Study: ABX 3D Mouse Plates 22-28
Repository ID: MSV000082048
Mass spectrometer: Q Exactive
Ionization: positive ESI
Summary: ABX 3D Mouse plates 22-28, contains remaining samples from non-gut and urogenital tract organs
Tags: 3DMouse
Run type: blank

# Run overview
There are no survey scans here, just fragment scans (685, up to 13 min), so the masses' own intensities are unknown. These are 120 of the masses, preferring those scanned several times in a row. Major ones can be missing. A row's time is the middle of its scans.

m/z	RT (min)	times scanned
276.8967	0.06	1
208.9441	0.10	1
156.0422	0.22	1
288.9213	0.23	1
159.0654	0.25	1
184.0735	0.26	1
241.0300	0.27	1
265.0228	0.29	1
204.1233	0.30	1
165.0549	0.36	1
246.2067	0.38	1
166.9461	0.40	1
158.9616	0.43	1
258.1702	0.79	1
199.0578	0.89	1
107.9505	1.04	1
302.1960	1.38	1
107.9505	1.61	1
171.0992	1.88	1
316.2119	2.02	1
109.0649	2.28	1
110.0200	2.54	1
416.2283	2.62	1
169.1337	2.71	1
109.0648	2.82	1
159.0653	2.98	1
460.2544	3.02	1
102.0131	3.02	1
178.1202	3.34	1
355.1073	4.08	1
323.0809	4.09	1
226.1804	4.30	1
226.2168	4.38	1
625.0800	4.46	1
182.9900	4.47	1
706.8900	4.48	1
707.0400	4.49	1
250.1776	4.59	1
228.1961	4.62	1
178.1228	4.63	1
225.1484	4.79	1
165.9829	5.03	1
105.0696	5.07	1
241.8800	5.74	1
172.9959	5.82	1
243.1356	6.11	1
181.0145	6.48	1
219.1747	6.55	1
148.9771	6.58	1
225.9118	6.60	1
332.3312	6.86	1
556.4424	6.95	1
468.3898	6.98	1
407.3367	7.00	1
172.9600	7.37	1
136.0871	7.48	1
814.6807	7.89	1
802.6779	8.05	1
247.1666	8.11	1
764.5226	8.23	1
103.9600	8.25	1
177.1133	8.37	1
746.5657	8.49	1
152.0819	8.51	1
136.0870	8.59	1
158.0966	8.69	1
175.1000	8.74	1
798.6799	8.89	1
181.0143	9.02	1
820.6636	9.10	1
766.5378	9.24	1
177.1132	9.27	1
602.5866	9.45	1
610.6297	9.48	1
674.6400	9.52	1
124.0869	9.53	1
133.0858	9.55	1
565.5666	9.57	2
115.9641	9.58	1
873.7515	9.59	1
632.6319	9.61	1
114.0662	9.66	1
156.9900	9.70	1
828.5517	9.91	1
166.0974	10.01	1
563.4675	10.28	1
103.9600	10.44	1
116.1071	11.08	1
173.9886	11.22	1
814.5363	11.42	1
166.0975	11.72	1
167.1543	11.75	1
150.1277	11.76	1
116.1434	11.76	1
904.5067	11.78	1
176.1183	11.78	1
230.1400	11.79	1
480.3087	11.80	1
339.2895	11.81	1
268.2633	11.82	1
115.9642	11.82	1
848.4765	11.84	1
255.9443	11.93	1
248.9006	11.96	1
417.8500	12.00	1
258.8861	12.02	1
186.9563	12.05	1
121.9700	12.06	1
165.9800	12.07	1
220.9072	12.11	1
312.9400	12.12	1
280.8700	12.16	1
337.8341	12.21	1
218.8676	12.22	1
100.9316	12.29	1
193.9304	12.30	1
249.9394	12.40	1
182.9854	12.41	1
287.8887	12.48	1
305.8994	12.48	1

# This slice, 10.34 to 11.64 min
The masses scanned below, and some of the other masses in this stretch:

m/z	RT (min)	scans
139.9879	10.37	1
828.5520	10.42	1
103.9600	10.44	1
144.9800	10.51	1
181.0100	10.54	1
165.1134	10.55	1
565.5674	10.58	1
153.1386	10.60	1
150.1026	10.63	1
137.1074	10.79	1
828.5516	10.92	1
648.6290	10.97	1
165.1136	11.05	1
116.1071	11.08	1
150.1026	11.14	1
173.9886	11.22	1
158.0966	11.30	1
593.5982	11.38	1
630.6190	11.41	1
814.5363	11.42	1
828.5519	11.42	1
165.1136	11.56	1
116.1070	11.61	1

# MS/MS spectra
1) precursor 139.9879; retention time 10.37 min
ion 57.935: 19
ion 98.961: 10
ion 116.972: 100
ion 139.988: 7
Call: Reads as inorganic or metal-containing ion. This scan alone may not settle the call.

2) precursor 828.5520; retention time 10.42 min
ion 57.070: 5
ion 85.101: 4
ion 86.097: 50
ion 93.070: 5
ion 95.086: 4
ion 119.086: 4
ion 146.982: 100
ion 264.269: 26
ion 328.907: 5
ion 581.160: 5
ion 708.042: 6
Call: Ion formula probably C46H80NNaO8P+.
Annotated peaks:
  57.070 C4H9+
  85.101 C6H13+
  86.097 C5H12N+
  93.070 C7H9+
  119.086 C9H11+
  146.982 C2H5NaO4P+
  264.269 C18H34N+

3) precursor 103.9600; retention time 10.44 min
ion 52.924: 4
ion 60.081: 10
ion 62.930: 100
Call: Reads as inorganic or metal-containing ion. This scan alone may not settle the call.

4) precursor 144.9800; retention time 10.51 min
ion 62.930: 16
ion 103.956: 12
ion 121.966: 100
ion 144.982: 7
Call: Reads as inorganic or metal-containing ion. This scan alone may not settle the call.

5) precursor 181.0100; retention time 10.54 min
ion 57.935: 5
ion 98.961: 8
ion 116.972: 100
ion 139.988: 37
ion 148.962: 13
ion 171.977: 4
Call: Reads as inorganic or metal-containing ion.

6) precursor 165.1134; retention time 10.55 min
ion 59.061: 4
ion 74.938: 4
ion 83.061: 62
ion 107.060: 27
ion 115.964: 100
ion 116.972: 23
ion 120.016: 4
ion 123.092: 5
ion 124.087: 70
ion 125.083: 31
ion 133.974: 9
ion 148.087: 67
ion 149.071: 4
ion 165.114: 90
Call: Ion formula probably C8H13N4+.
Annotated peaks:
  83.061 C4H7N2+ (loss of C4H6N2)
  107.060 C6H7N2+ (loss of C2H6N2)
  123.092 C7H11N2+ (loss of CH2N2)
  124.087 C6H10N3+ (loss of C2H3N)
  125.083 C5H9N4+ (loss of C3H4)
  148.087 C8H10N3+ (loss of NH3)
  165.114 C8H13N4+ precursor

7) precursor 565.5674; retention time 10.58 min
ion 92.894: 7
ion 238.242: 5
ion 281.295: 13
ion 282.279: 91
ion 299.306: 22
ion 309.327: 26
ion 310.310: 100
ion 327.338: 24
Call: [M+H]+ of C36H72N2O2; probably N-[2-(hexadecanoylamino)ethyl]octadecanamide, CCCCCCCCCCCCCCCCCC(=O)NCCNC(=O)CCCCCCCCCCCCCCC or a near isomer. Class: Fatty Acyls.
Annotated peaks:
  281.295 C18H37N2+
  282.279 C18H36NO+
  299.306 C18H39N2O+
  309.327 C20H41N2+
  310.310 C20H40NO+
  327.338 C20H43N2O+

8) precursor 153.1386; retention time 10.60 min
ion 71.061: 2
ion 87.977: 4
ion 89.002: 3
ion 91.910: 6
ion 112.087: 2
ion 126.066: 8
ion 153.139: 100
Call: Ion formula probably C9H17N2+. This scan alone may not settle the call.

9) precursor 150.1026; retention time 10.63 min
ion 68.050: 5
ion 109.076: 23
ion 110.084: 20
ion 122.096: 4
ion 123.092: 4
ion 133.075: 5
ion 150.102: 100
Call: Composition C8H12N3+; not identified further.
Annotated peaks:
  68.050 C4H6N+ (loss of C4H6N2)
  109.076 C6H9N2+ (loss of C2H3N)
  123.092 C7H11N2+ (loss of HCN)
  133.075 C8H9N2+ (loss of NH3)
  150.102 C8H12N3+ precursor

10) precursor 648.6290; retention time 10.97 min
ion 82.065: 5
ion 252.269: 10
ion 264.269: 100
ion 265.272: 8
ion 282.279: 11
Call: Cer 18:1;O2/24:1, C42H81NO3, [M+H]+; ceramide by its class-specific fragments.
Annotated peaks:
  82.065 C5H8N+
  252.269 C17H34N+
  264.269 C18H34N+
  282.279 C18H36NO+

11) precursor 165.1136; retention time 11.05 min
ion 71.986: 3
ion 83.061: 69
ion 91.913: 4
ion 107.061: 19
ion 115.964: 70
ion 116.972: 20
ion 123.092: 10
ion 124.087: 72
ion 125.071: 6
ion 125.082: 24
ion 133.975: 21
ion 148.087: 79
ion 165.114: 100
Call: Composition C8H13N4+; not identified further.
Annotated peaks:
  83.061 C4H7N2+ (loss of C4H6N2)
  107.061 C6H7N2+ (loss of C2H6N2)
  123.092 C7H11N2+ (loss of CH2N2)
  124.087 C6H10N3+ (loss of C2H3N)
  125.082 C5H9N4+ (loss of C3H4)
  148.087 C8H10N3+ (loss of NH3)
  165.114 C8H13N4+ precursor

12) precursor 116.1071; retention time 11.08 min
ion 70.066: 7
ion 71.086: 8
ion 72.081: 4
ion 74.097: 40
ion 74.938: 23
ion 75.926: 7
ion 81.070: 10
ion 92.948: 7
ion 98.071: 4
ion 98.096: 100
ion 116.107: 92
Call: Composition C6H14NO+; not identified further.
Annotated peaks:
  70.066 C4H8N+ (loss of C2H6O)
  71.086 C5H11+ (loss of CH3NO)
  72.081 C4H10N+ (loss of C2H4O)
  74.097 C4H12N+ (loss of C2H2O)
  81.070 C6H9+ (loss of H2O + NH3)
  98.096 C6H12N+ (loss of H2O)
  116.107 C6H14NO+ precursor

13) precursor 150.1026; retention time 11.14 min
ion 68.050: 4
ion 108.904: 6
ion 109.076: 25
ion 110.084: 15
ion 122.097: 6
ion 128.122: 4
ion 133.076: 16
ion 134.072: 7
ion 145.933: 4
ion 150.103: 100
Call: Composition C8H12N3+; not identified further.
Annotated peaks:
  68.050 C4H6N+ (loss of C4H6N2)
  109.076 C6H9N2+ (loss of C2H3N)
  133.076 C8H9N2+ (loss of NH3)
  134.072 C7H8N3+ (loss of CH4)
  150.103 C8H12N3+ precursor

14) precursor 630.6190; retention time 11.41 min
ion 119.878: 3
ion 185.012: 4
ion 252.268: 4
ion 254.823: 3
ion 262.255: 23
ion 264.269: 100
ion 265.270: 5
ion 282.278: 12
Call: Level 3: Cer 18:1;O2/24:1 | C42H81NO3 | [M+H-H2O]+.
Annotated peaks:
  264.269 C18H34N+

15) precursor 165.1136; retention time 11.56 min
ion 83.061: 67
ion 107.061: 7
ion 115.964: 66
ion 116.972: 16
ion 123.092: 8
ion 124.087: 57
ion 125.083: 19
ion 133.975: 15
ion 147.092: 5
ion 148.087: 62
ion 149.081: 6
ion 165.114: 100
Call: Composition C8H13N4+; not identified further.
Annotated peaks:
  83.061 C4H7N2+ (loss of C4H6N2)
  107.061 C6H7N2+ (loss of C2H6N2)
  123.092 C7H11N2+ (loss of CH2N2)
  124.087 C6H10N3+ (loss of C2H3N)
  125.083 C5H9N4+ (loss of C3H4)
  148.087 C8H10N3+ (loss of NH3)
  165.114 C8H13N4+ precursor

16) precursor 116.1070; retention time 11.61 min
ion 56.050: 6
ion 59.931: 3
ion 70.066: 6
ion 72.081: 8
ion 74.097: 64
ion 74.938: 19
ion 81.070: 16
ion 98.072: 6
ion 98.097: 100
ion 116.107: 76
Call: Composition C6H14NO+; not identified further.
Annotated peaks:
  56.050 C3H6N+ (loss of C3H8O)
  70.066 C4H8N+ (loss of C2H6O)
  72.081 C4H10N+ (loss of C2H4O)
  74.097 C4H12N+ (loss of C2H2O)
  81.070 C6H9+ (loss of H2O + NH3)
  98.097 C6H12N+ (loss of H2O)
  116.107 C6H14NO+ precursor

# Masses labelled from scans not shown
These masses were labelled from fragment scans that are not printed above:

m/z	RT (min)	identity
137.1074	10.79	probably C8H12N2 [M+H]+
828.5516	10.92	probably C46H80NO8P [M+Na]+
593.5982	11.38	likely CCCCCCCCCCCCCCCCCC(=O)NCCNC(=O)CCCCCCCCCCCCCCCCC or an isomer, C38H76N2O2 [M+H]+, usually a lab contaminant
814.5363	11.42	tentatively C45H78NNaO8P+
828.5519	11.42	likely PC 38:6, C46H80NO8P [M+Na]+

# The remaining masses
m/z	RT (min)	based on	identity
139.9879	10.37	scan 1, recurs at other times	probably an inorganic or metal-containing ion (perhaps background, or a peak's tail)
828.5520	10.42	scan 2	tentatively C46H80NNaO8P+
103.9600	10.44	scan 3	probably an inorganic or metal-containing ion
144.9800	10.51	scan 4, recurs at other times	probably an inorganic or metal-containing ion (perhaps background, or a peak's tail)
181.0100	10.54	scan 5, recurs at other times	probably an inorganic or metal-containing ion (perhaps background, or a peak's tail)
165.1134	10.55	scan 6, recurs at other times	tentatively C8H13N4+ (perhaps background, or a peak's tail)
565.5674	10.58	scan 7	likely N-[2-(hexadecanoylamino)ethyl]octadecanamide or an isomer, C36H72N2O2 [M+H]+, usually a lab contaminant
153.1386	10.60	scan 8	tentatively C9H17N2+
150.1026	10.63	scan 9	C8H12N3+
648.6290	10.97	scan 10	Cer 18:1;O2/24:1, C42H81NO3 [M+H]+
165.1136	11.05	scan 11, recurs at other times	C8H13N4+ (perhaps background, or a peak's tail)
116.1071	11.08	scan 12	C6H14NO+
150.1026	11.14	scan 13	C8H12N3+
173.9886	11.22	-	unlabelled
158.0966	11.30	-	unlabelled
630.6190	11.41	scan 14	Cer 18:1;O2/24:1, C42H81NO3 [M+H-H2O]+
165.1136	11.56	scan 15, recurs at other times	C8H13N4+ (perhaps background, or a peak's tail)
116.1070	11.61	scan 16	C6H14NO+